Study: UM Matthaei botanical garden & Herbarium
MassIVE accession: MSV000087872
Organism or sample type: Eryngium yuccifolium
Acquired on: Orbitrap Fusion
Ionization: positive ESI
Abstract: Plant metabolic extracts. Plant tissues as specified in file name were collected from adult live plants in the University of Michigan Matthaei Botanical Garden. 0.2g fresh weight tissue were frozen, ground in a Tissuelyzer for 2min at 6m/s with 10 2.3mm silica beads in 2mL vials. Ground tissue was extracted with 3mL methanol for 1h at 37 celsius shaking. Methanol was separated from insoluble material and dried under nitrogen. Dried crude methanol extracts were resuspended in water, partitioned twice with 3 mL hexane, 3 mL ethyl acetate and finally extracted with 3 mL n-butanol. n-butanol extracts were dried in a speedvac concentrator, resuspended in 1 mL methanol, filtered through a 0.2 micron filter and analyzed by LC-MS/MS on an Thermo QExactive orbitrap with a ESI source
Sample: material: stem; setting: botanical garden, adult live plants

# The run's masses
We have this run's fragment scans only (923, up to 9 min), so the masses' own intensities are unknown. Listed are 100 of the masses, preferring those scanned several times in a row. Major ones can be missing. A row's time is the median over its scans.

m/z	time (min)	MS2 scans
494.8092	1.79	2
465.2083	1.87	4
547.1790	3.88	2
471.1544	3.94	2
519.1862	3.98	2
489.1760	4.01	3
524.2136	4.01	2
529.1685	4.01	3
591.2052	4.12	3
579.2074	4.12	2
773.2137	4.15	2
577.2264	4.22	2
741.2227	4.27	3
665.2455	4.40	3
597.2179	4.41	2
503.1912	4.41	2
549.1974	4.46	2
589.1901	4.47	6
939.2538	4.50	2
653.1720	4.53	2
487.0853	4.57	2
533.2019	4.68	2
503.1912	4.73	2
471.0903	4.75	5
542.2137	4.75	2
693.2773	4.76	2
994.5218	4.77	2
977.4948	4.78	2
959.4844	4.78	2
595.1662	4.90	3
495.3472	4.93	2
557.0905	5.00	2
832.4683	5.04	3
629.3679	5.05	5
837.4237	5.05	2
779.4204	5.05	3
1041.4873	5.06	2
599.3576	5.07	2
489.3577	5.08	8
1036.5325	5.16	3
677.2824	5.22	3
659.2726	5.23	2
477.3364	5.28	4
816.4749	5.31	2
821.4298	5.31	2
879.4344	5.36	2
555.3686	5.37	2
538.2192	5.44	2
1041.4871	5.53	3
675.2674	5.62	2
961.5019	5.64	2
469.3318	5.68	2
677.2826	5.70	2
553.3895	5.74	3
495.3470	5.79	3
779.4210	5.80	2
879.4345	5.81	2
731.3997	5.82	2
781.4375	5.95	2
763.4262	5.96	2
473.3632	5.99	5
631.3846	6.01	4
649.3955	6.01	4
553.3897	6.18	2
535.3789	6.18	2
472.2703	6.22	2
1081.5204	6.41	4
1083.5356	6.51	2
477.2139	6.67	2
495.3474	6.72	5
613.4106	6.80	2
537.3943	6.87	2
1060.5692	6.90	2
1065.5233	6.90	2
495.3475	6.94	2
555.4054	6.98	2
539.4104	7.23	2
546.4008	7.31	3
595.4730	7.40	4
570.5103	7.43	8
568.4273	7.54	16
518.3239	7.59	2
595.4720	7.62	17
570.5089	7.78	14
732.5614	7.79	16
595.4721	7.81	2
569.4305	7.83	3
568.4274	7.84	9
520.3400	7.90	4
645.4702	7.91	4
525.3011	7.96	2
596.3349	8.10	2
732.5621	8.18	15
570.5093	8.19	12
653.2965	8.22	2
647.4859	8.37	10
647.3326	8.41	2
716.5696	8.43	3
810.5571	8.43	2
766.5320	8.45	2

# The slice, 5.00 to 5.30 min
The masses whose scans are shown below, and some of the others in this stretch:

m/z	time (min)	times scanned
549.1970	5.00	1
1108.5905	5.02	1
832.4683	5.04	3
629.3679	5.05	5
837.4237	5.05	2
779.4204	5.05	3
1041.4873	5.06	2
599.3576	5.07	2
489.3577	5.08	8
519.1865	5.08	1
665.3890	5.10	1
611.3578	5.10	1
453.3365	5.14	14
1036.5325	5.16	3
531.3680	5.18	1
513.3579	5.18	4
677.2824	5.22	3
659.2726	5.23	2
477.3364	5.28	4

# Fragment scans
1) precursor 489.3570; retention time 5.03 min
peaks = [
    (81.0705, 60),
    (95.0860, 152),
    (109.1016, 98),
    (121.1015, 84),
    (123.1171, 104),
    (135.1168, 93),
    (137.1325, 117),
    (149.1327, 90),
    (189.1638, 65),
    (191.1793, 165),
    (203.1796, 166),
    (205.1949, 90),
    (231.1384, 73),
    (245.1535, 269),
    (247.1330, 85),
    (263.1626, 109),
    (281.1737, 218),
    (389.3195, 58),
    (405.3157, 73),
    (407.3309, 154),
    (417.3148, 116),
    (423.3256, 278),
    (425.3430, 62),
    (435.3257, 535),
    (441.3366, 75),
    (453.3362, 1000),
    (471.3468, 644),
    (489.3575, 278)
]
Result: The ion is C30H49O5+.
Peak assignments:
489.3575 = precursor
471.3468 = C30H47O4+ loss of H2O
453.3362 = C30H45O3+ loss of 2 H2O
441.3366 = C29H45O3+ loss of CH4O2
435.3257 = C30H43O2+ loss of 3 H2O
425.3430 = C29H45O2+ loss of CH2O2 + H2O
423.3256 = C29H43O2+
417.3148 = C30H41O+
407.3309 = C29H43O+
405.3157 = C29H41O+
389.3195 = C29H41+
281.1737 = C16H25O4+
247.1330 = C15H19O3+
245.1535 = C16H21O2+
231.1384 = C15H19O2+
205.1949 = C15H25+
203.1796 = C15H23+
191.1793 = C14H23+
189.1638 = C14H21+
149.1327 = C11H17+
137.1325 = C10H17+
123.1171 = C9H15+
109.1016 = C8H13+
95.0860 = C7H11+
81.0705 = C6H9+

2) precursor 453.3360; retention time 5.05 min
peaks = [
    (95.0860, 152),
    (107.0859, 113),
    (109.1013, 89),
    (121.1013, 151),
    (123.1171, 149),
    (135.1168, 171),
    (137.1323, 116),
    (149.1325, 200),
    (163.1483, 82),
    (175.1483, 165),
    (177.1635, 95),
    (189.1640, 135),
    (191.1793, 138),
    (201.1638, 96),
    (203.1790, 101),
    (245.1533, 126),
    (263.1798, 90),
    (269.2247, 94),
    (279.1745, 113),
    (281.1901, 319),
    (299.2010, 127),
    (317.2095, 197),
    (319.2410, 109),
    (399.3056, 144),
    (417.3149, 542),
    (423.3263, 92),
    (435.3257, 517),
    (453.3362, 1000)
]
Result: The ion is C30H45O3+. May be an in-source fragment.
Peak assignments:
453.3362 = precursor
435.3257 = C30H43O2+ loss of H2O
423.3263 = C29H43O2+ loss of CH2O
417.3149 = C30H41O+ loss of 2 H2O
399.3056 = C30H39+ loss of 3 H2O
319.2410 = C24H31+
299.2010 = C20H27O2+
281.1901 = C20H25O+
279.1745 = C20H23O+
263.1798 = C20H23+
245.1533 = C16H21O2+
203.1790 = C15H23+
201.1638 = C15H21+
191.1793 = C14H23+
189.1640 = C14H21+
177.1635 = C13H21+
175.1483 = C13H19+
163.1483 = C12H19+
149.1325 = C11H17+
137.1323 = C10H17+
123.1171 = C9H15+
109.1013 = C8H13+
107.0859 = C8H11+
95.0860 = C7H11+

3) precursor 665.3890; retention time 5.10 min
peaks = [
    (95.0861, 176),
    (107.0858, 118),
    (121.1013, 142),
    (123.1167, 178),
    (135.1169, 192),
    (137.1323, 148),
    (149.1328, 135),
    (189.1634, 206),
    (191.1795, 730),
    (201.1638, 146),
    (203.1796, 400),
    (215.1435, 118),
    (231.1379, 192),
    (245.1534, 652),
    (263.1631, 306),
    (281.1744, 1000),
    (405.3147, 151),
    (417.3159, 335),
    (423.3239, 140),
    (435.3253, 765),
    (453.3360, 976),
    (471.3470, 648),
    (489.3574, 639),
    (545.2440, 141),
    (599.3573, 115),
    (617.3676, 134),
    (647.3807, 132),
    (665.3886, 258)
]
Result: C36H57O11+; most likely C36H56O11 as [M+H]+. No structure assigned.
Peak assignments:
665.3886 = precursor
647.3807 = C36H55O10+ loss of H2O
617.3676 = C35H53O9+ loss of CH4O2
599.3573 = C35H51O8+
489.3574 = C30H49O5+
471.3470 = C30H47O4+
453.3360 = C30H45O3+
435.3253 = C30H43O2+
405.3147 = C29H41O+
281.1744 = C16H25O4+
263.1631 = C16H23O3+
245.1534 = C16H21O2+
231.1379 = C15H19O2+
215.1435 = C15H19O+
203.1796 = C15H23+
201.1638 = C15H21+
191.1795 = C14H23+
189.1634 = C14H21+
149.1328 = C11H17+
137.1323 = C10H17+
123.1167 = C9H15+
107.0858 = C8H11+
95.0861 = C7H11+

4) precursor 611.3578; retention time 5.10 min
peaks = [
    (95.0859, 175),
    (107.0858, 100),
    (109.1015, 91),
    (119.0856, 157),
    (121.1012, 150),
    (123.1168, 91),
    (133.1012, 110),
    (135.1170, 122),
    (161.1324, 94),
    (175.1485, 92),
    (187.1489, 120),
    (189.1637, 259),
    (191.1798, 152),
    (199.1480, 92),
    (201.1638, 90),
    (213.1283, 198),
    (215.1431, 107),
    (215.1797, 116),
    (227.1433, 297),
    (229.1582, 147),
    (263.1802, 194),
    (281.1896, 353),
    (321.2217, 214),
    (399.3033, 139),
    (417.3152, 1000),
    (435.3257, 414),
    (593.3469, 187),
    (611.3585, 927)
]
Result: Ion formula probably C36H51O8+.
Peak assignments:
611.3585 = precursor
593.3469 = C36H49O7+ loss of H2O
435.3257 = C30H43O2+
417.3152 = C30H41O+
399.3033 = C30H39+
321.2217 = C23H29O+
281.1896 = C20H25O+
263.1802 = C20H23+
229.1582 = C16H21O+
227.1433 = C16H19O+
215.1797 = C16H23+
215.1431 = C15H19O+
213.1283 = C15H17O+
201.1638 = C15H21+
199.1480 = C15H19+
191.1798 = C14H23+
189.1637 = C14H21+
187.1489 = C14H19+
175.1485 = C13H19+
161.1324 = C12H17+
133.1012 = C10H13+
123.1168 = C9H15+
119.0856 = C9H11+
109.1015 = C8H13+
107.0858 = C8H11+
95.0859 = C7H11+

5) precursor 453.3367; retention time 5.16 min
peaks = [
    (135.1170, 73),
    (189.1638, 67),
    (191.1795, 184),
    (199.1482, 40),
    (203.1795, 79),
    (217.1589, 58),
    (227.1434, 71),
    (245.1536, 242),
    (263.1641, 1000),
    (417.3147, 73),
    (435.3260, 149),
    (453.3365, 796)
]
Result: The ion is C30H45O3+.
Peak assignments:
453.3365 = precursor
435.3260 = C30H43O2+ loss of H2O
417.3147 = C30H41O+ loss of 2 H2O
263.1641 = C16H23O3+
245.1536 = C16H21O2+
227.1434 = C16H19O+
217.1589 = C15H21O+
203.1795 = C15H23+
199.1482 = C15H19+
191.1795 = C14H23+
189.1638 = C14H21+

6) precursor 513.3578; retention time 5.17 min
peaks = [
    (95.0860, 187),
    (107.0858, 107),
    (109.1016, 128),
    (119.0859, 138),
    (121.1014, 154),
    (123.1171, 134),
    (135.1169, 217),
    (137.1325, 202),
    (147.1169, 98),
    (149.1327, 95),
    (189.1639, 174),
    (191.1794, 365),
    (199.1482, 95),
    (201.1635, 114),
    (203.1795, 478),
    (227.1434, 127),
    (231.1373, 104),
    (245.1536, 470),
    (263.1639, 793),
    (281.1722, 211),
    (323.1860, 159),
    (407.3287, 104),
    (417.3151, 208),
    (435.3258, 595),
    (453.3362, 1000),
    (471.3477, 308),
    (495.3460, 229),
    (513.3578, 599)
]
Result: The ion is C32H49O5+.
Peak assignments:
513.3578 = precursor
495.3460 = C32H47O4+ loss of H2O
471.3477 = C30H47O4+ loss of C2H2O
453.3362 = C30H45O3+ loss of C2H4O2
435.3258 = C30H43O2+ loss of C2H6O3
417.3151 = C30H41O+
323.1860 = C18H27O5+
263.1639 = C16H23O3+
245.1536 = C16H21O2+
231.1373 = C15H19O2+
227.1434 = C16H19O+
203.1795 = C15H23+
201.1635 = C15H21+
199.1482 = C15H19+
191.1794 = C14H23+
189.1639 = C14H21+
149.1327 = C11H17+
147.1169 = C11H15+
137.1325 = C10H17+
123.1171 = C9H15+
119.0859 = C9H11+
109.1016 = C8H13+
107.0858 = C8H11+
95.0860 = C7H11+

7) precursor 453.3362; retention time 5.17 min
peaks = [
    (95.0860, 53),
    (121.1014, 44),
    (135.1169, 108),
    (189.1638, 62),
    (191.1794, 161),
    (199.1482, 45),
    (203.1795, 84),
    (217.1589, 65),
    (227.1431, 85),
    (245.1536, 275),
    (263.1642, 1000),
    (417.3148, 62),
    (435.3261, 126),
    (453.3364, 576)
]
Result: The ion is C30H45O3+.
Peak assignments:
453.3364 = precursor
435.3261 = C30H43O2+ loss of H2O
417.3148 = C30H41O+ loss of 2 H2O
263.1642 = C16H23O3+
245.1536 = C16H21O2+
227.1431 = C16H19O+
217.1589 = C15H21O+
203.1795 = C15H23+
199.1482 = C15H19+
191.1794 = C14H23+
189.1638 = C14H21+
95.0860 = C7H11+

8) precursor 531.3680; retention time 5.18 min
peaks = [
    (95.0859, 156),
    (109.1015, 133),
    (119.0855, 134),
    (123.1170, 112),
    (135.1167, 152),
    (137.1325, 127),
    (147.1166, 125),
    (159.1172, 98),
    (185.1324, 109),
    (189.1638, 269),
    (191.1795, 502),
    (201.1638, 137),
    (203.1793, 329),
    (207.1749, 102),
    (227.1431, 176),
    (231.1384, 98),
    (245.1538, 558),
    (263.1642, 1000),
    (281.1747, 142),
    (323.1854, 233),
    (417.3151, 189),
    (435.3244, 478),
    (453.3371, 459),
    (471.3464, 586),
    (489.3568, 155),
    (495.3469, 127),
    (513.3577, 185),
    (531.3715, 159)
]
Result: The ion is C32H51O6+.
Peak assignments:
531.3715 = precursor
513.3577 = C32H49O5+ loss of H2O
495.3469 = C32H47O4+ loss of 2 H2O
489.3568 = C30H49O5+ loss of C2H2O
471.3464 = C30H47O4+ loss of C2H4O2
453.3371 = C30H45O3+ loss of C2H6O3
435.3244 = C30H43O2+
417.3151 = C30H41O+
323.1854 = C18H27O5+
281.1747 = C16H25O4+
263.1642 = C16H23O3+
245.1538 = C16H21O2+
231.1384 = C15H19O2+
227.1431 = C16H19O+
207.1749 = C14H23O+
203.1793 = C15H23+
201.1638 = C15H21+
191.1795 = C14H23+
189.1638 = C14H21+
185.1324 = C14H17+
159.1172 = C12H15+
147.1166 = C11H15+
137.1325 = C10H17+
123.1170 = C9H15+
119.0855 = C9H11+
109.1015 = C8H13+
95.0859 = C7H11+

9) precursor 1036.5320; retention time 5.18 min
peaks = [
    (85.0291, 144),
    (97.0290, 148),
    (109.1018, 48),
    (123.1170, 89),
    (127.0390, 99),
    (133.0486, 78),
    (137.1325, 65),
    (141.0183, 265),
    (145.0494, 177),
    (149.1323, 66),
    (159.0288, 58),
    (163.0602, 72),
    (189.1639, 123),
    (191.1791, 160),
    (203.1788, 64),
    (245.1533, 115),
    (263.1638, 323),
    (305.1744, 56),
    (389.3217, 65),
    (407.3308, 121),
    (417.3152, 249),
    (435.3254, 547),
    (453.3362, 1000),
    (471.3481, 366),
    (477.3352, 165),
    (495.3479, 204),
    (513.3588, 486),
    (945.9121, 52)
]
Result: Tentatively CC(=O)OC1C(O)C2(CO)C(CC1(C)C)C1=CCC3C4(C)CCC(OC5OC(C(=O)O)C(O)C(OC6OCC(O)C(O)C6O)C5OC5OC(CO)C(O)C(O)C5O)C(C)(C)C4CCC3(C)C1(C)C(O)C2O or a related isomer (C49H78O22, [M+NH4]+).
Peak assignments:
513.3588 = C32H49O5+
495.3479 = C32H47O4+
477.3352 = C32H45O3+
471.3481 = C30H47O4+
453.3362 = C30H45O3+
435.3254 = C30H43O2+
417.3152 = C30H41O+
407.3308 = C29H43O+
389.3217 = C29H41+
305.1744 = C18H25O4+
263.1638 = C16H23O3+
245.1533 = C16H21O2+
203.1788 = C15H23+
191.1791 = C14H23+
189.1639 = C14H21+
163.0602 = C6H11O5+
159.0288 = C6H7O5+
149.1323 = C11H17+
145.0494 = C6H9O4+
141.0183 = C6H5O4+
137.1325 = C10H17+
127.0390 = C6H7O3+
123.1170 = C9H15+
109.1018 = C8H13+
97.0290 = C5H5O2+
85.0291 = C4H5O2+
Possible structures for C49H78O22 [M+NH4]+ (probability):
26% CC(=O)OC1C(O)C2(CO)C(CC1(C)C)C1=CCC3C4(C)CCC(OC5OC(C(=O)O)C(O)C(OC6OCC(O)C(O)C6O)C5OC5OC(CO)C(O)C(O)C5O)C(C)(C)C4CCC3(C)C1(C)C(O)C2O
74% something else

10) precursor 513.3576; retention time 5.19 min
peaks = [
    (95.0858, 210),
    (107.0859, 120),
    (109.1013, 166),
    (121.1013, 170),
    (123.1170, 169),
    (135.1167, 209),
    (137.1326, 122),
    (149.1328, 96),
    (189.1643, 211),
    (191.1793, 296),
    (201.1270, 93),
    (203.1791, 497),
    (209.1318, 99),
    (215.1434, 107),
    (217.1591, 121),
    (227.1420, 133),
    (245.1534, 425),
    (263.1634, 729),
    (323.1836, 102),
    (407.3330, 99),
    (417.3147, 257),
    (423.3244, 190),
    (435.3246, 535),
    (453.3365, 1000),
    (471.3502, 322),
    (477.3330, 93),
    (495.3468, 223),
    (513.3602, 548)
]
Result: The ion is C32H49O5+.
Peak assignments:
513.3602 = precursor
495.3468 = C32H47O4+ loss of H2O
453.3365 = C30H45O3+ loss of C2H4O2
435.3246 = C30H43O2+ loss of C2H6O3
423.3244 = C29H43O2+ loss of C3H6O3
417.3147 = C30H41O+
407.3330 = C29H43O+
263.1634 = C16H23O3+
245.1534 = C16H21O2+
217.1591 = C15H21O+
215.1434 = C15H19O+
209.1318 = C16H17+
203.1791 = C15H23+
201.1270 = C14H17O+
191.1793 = C14H23+
189.1643 = C14H21+
149.1328 = C11H17+
137.1326 = C10H17+
123.1170 = C9H15+
109.1013 = C8H13+
107.0859 = C8H11+
95.0858 = C7H11+

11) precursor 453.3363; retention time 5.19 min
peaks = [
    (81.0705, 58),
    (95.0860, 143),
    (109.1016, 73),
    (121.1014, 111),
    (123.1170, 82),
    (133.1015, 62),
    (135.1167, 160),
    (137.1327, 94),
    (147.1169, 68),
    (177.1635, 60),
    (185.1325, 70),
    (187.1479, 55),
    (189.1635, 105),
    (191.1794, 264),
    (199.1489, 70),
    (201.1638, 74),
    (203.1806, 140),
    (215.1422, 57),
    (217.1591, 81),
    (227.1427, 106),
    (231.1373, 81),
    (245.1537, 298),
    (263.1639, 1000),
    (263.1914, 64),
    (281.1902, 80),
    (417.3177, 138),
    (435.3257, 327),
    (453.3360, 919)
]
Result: The ion is C30H45O3+.
Peak assignments:
453.3360 = precursor
435.3257 = C30H43O2+ loss of H2O
417.3177 = C30H41O+ loss of 2 H2O
281.1902 = C20H25O+
263.1639 = C16H23O3+
245.1537 = C16H21O2+
231.1373 = C15H19O2+
227.1427 = C16H19O+
217.1591 = C15H21O+
215.1422 = C15H19O+
203.1806 = C15H23+
201.1638 = C15H21+
199.1489 = C15H19+
191.1794 = C14H23+
189.1635 = C14H21+
187.1479 = C14H19+
185.1325 = C14H17+
177.1635 = C13H21+
147.1169 = C11H15+
137.1327 = C10H17+
133.1015 = C10H13+
123.1170 = C9H15+
109.1016 = C8H13+
95.0860 = C7H11+
81.0705 = C6H9+

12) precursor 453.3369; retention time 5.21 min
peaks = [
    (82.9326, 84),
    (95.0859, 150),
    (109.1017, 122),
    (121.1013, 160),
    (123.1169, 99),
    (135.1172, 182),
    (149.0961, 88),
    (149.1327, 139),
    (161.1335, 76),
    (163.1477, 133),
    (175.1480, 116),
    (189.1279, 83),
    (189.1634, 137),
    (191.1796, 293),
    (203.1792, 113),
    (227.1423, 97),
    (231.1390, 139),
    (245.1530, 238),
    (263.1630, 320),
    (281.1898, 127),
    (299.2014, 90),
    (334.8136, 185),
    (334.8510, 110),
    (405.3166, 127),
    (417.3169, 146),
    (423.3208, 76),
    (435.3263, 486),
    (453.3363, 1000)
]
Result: The ion is C30H45O3+.
Peak assignments:
453.3363 = precursor
435.3263 = C30H43O2+ loss of H2O
417.3169 = C30H41O+ loss of 2 H2O
405.3166 = C29H41O+ loss of CH4O2
299.2014 = C20H27O2+
281.1898 = C20H25O+
245.1530 = C16H21O2+
231.1390 = C15H19O2+
227.1423 = C16H19O+
203.1792 = C15H23+
191.1796 = C14H23+
189.1634 = C14H21+
189.1279 = C13H17O+
175.1480 = C13H19+
163.1477 = C12H19+
161.1335 = C12H17+
149.1327 = C11H17+
149.0961 = C10H13O+
123.1169 = C9H15+
109.1017 = C8H13+
95.0859 = C7H11+

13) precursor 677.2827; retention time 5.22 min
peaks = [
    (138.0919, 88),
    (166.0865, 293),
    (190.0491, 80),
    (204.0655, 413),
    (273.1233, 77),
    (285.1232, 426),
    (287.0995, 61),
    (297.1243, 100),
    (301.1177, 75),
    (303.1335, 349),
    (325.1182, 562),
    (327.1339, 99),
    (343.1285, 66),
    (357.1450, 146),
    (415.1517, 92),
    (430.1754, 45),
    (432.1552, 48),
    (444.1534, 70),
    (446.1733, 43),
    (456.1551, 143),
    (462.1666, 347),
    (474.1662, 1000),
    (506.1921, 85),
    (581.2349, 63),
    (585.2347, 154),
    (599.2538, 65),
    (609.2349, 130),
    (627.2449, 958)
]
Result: C35H41N4O10+; most likely C35H40N4O10 as [M+H]+. No structure assigned. Class: Tetrapyrroles and derivatives.
Peak assignments:
627.2449 = C34H35N4O8+
609.2349 = C34H33N4O7+
599.2538 = C33H35N4O7+ loss of C2H6O3
585.2347 = C32H33N4O7+ loss of C3H8O3
506.1921 = C27H28N3O7+
474.1662 = C26H24N3O6+
462.1666 = C25H24N3O6+
456.1551 = C26H22N3O5+
432.1552 = C24H22N3O5+
430.1754 = C25H24N3O4+
415.1517 = C21H23N2O7+
357.1450 = C19H21N2O5+
343.1285 = C18H19N2O5+
327.1339 = C18H19N2O4+
325.1182 = C18H17N2O4+
303.1335 = C16H19N2O4+
301.1177 = C16H17N2O4+
297.1243 = C17H17N2O3+
287.0995 = C10H15N4O6+
285.1232 = C16H17N2O3+
273.1233 = C15H17N2O3+
204.0655 = C11H10NO3+
166.0865 = C9H12NO2+
138.0919 = C8H12NO+
Possible structures for C35H40N4O10 [M+H]+ (probability):
11% Ep-PxB-3, COC(=O)C1C(=O)c2c([nH]c(Cc3[nH]c(C=O)c(C)c3CCO)c2C)C1c1[nH]c(C=C2NC(=O)C(C(O)CO)=C2C)c(C)c1CCC(=O)O (in silico)
89% something else

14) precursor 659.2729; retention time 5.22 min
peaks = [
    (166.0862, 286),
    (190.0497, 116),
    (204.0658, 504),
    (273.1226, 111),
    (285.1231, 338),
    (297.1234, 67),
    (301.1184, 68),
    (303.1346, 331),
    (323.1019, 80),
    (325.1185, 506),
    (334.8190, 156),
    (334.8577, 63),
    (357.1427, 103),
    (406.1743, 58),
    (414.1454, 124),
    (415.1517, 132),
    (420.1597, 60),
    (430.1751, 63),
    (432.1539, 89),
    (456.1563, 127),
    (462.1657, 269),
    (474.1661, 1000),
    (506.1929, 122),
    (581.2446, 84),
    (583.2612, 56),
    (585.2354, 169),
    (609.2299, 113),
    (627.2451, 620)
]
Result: Elutes with scan 13, and the two masses fit one molecule, C35H40N4O10, as [M+H]+ there and [M+H-H2O]+ here. So this ion is probably C35H39N4O9+.
Peak assignments:
627.2451 = C34H35N4O8+ loss of CH4O
585.2354 = C32H33N4O7+ loss of C3H6O2
506.1929 = C27H28N3O7+
474.1661 = C26H24N3O6+
462.1657 = C25H24N3O6+
456.1563 = C26H22N3O5+
430.1751 = C25H24N3O4+
420.1597 = C28H22NO3+
415.1517 = C21H23N2O7+
414.1454 = C24H20N3O4+
325.1185 = C18H17N2O4+
323.1019 = C18H15N2O4+
303.1346 = C16H19N2O4+
301.1184 = C16H17N2O4+
297.1234 = C17H17N2O3+
285.1231 = C16H17N2O3+
273.1226 = C15H17N2O3+
204.0658 = C11H10NO3+
190.0497 = C10H8NO3+
166.0862 = C9H12NO2+

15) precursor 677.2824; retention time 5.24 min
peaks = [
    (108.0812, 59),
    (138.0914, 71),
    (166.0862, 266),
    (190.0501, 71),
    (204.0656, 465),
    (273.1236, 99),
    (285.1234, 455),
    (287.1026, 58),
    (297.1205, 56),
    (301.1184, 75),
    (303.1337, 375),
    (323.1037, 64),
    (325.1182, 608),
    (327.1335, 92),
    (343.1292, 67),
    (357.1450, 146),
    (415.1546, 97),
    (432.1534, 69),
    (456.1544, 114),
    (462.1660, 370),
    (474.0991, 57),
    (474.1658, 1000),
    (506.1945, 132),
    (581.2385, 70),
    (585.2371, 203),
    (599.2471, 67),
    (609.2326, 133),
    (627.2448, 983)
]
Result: C35H41N4O10+; most likely C35H40N4O10 as [M+H]+. No structure assigned.
Peak assignments:
627.2448 = C34H35N4O8+
585.2371 = C32H33N4O7+ loss of C3H8O3
474.1658 = C26H24N3O6+
462.1660 = C25H24N3O6+
456.1544 = C26H22N3O5+
415.1546 = C26H23O5+
357.1450 = C19H21N2O5+
343.1292 = C18H19N2O5+
327.1335 = C18H19N2O4+
325.1182 = C18H17N2O4+
323.1037 = C18H15N2O4+
303.1337 = C16H19N2O4+
301.1184 = C16H17N2O4+
297.1205 = C12H17N4O5+
287.1026 = C15H15N2O4+
285.1234 = C16H17N2O3+
273.1236 = C15H17N2O3+
204.0656 = C11H10NO3+
190.0501 = C10H8NO3+
166.0862 = C9H12NO2+
138.0914 = C8H12NO+
108.0812 = C7H10N+

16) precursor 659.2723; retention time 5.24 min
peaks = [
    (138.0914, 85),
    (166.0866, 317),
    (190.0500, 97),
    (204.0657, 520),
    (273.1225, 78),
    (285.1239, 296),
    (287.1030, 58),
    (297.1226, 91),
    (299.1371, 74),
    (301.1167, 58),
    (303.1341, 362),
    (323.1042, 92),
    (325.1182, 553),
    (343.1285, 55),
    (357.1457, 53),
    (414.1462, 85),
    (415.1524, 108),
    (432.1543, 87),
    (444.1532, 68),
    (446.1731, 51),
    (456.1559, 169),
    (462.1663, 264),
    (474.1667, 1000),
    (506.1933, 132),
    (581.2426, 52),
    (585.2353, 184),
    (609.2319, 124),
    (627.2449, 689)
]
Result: Comes out with scan 13, and the two masses fit one molecule, C35H40N4O10, as [M+H]+ there and [M+H-H2O]+ here. That would make the ion C35H39N4O9+.
Peak assignments:
627.2449 = C34H35N4O8+ loss of CH4O
609.2319 = C34H33N4O7+
585.2353 = C32H33N4O7+ loss of C3H6O2
506.1933 = C27H28N3O7+
474.1667 = C26H24N3O6+
462.1663 = C25H24N3O6+
456.1559 = C26H22N3O5+
432.1543 = C24H22N3O5+
414.1462 = C24H20N3O4+
357.1457 = C19H21N2O5+
343.1285 = C18H19N2O5+
325.1182 = C18H17N2O4+
323.1042 = C18H15N2O4+
303.1341 = C16H19N2O4+
297.1226 = C17H17N2O3+
287.1030 = C15H15N2O4+
285.1239 = C16H17N2O3+
273.1225 = C15H17N2O3+
204.0657 = C11H10NO3+
190.0500 = C10H8NO3+
166.0866 = C9H12NO2+
138.0914 = C8H12NO+

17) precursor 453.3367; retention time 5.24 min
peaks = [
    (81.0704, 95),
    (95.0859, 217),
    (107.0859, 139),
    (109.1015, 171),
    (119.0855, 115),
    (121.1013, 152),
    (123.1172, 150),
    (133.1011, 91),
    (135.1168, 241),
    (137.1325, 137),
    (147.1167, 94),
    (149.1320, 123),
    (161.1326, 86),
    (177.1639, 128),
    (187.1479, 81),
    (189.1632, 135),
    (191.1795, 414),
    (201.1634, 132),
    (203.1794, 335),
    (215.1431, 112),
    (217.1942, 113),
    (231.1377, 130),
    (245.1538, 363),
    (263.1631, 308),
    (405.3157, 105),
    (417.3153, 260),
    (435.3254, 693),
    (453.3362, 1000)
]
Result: The ion is C30H45O3+.
Peak assignments:
453.3362 = precursor
435.3254 = C30H43O2+ loss of H2O
417.3153 = C30H41O+ loss of 2 H2O
405.3157 = C29H41O+ loss of CH4O2
263.1631 = C16H23O3+
245.1538 = C16H21O2+
231.1377 = C15H19O2+
217.1942 = C16H25+
215.1431 = C15H19O+
203.1794 = C15H23+
201.1634 = C15H21+
191.1795 = C14H23+
189.1632 = C14H21+
187.1479 = C14H19+
177.1639 = C13H21+
161.1326 = C12H17+
149.1320 = C11H17+
147.1167 = C11H15+
137.1325 = C10H17+
133.1011 = C10H13+
123.1172 = C9H15+
119.0855 = C9H11+
109.1015 = C8H13+
107.0859 = C8H11+
95.0859 = C7H11+
81.0704 = C6H9+

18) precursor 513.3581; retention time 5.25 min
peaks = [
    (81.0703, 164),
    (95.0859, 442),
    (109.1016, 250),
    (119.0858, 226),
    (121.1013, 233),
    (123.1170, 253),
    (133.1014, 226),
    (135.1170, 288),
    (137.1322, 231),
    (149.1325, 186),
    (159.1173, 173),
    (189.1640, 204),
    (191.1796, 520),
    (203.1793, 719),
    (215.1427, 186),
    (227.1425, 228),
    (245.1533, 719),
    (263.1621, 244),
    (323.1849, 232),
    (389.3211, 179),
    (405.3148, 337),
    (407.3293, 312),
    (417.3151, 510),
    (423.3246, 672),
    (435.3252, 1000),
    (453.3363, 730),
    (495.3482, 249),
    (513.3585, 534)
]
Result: The ion is C32H49O5+.
Peak assignments:
513.3585 = precursor
495.3482 = C32H47O4+ loss of H2O
453.3363 = C30H45O3+ loss of C2H4O2
435.3252 = C30H43O2+ loss of C2H6O3
423.3246 = C29H43O2+ loss of C3H6O3
417.3151 = C30H41O+
407.3293 = C29H43O+
405.3148 = C29H41O+
389.3211 = C29H41+
323.1849 = C18H27O5+
245.1533 = C16H21O2+
227.1425 = C16H19O+
215.1427 = C15H19O+
203.1793 = C15H23+
191.1796 = C14H23+
189.1640 = C14H21+
159.1173 = C12H15+
149.1325 = C11H17+
137.1322 = C10H17+
133.1014 = C10H13+
123.1170 = C9H15+
119.0858 = C9H11+
109.1016 = C8H13+
95.0859 = C7H11+
81.0703 = C6H9+

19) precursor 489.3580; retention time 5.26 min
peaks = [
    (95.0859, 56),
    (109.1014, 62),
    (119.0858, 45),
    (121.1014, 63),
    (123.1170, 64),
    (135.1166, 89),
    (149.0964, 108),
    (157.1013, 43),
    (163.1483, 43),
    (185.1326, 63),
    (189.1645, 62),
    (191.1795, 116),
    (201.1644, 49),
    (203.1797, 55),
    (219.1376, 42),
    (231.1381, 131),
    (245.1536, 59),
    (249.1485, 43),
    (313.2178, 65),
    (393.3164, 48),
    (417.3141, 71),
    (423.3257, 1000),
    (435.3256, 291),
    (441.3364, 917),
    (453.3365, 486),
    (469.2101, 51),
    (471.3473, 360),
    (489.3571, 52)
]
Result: The ion is C30H49O5+. Class: Prenol lipids.
Peak assignments:
489.3571 = precursor
471.3473 = C30H47O4+ loss of H2O
453.3365 = C30H45O3+ loss of 2 H2O
441.3364 = C29H45O3+ loss of CH4O2
435.3256 = C30H43O2+ loss of 3 H2O
423.3257 = C29H43O2+
417.3141 = C30H41O+
393.3164 = C28H41O+
313.2178 = C21H29O2+
249.1485 = C15H21O3+
245.1536 = C16H21O2+
231.1381 = C15H19O2+
219.1376 = C14H19O2+
203.1797 = C15H23+
201.1644 = C15H21+
191.1795 = C14H23+
189.1645 = C14H21+
185.1326 = C14H17+
163.1483 = C12H19+
157.1013 = C12H13+
149.0964 = C10H13O+
123.1170 = C9H15+
119.0858 = C9H11+
109.1014 = C8H13+
95.0859 = C7H11+

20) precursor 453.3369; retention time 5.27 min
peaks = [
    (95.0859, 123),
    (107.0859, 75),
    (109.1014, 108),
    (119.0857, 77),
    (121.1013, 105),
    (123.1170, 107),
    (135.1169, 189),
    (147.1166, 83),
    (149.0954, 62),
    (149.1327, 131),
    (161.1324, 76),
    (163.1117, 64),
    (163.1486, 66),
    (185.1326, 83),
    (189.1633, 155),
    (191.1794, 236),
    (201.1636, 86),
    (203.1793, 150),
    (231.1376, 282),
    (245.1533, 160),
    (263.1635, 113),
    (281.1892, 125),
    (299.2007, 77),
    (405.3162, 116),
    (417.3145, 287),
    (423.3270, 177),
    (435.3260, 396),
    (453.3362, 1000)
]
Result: The ion is C30H45O3+.
Peak assignments:
453.3362 = precursor
435.3260 = C30H43O2+ loss of H2O
423.3270 = C29H43O2+ loss of CH2O
417.3145 = C30H41O+ loss of 2 H2O
405.3162 = C29H41O+ loss of CH4O2
299.2007 = C20H27O2+
281.1892 = C20H25O+
263.1635 = C16H23O3+
245.1533 = C16H21O2+
231.1376 = C15H19O2+
203.1793 = C15H23+
201.1636 = C15H21+
191.1794 = C14H23+
189.1633 = C14H21+
185.1326 = C14H17+
163.1486 = C12H19+
163.1117 = C11H15O+
161.1324 = C12H17+
149.1327 = C11H17+
149.0954 = C10H13O+
147.1166 = C11H15+
123.1170 = C9H15+
119.0857 = C9H11+
109.1014 = C8H13+
107.0859 = C8H11+
95.0859 = C7H11+

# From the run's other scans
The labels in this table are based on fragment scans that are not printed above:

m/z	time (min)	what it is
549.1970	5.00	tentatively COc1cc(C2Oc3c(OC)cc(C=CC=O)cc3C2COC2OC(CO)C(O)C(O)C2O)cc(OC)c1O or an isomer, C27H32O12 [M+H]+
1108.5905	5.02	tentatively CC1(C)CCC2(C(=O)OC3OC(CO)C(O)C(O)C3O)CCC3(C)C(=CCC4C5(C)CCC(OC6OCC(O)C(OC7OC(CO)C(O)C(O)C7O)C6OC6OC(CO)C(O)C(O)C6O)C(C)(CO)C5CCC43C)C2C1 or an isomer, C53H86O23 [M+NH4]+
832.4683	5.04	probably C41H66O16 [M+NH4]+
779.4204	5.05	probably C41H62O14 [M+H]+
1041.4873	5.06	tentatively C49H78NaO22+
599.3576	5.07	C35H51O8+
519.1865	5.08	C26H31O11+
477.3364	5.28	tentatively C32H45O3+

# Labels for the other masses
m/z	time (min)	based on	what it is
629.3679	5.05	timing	probably [M+H-2H2O]+ of the molecule that gives 665.3890 (C36H56O11)
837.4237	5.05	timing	probably [M+Na]+ of the molecule that gives 832.4683 (C41H66O16)
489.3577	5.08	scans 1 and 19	C30H49O5+
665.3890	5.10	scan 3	probably C36H56O11 [M+H]+
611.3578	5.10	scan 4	tentatively C36H51O8+
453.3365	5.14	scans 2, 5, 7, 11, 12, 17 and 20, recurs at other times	C30H45O3+ (perhaps background, or a peak's tail)
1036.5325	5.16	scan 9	tentatively CC(=O)OC1C(O)C2(CO)C(CC1(C)C)C1=CCC3C4(C)CCC(OC5OC(C(=O)O)C(O)C(OC6OCC(O)C(O)C6O)C5OC5OC(CO)C(O)C(O)C5O)C(C)(C)C4CCC3(C)C1(C)C(O)C2O or an isomer, C49H78O22 [M+NH4]+
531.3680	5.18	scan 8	C32H51O6+
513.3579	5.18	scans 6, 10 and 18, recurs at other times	C32H49O5+ (perhaps background, or a peak's tail)
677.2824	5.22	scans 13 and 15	probably C35H40N4O10 [M+H]+
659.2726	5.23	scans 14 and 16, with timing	probably [M+H-H2O]+ of the molecule that gives 677.2824 (C35H40N4O10)

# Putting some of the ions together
- At 5.04 min, 2 masses probably come from one molecule, C41H66O16: 832.4683 [M+NH4]+ and 837.4237 [M+Na]+.
- At 5.10 min, 2 masses probably come from one molecule, C36H56O11: 665.3890 [M+H]+ and 629.3679 [M+H-2H2O]+.
- At 5.22 min, 2 masses probably come from one molecule, C35H40N4O10: 677.2824 [M+H]+ and 659.2726 [M+H-H2O]+.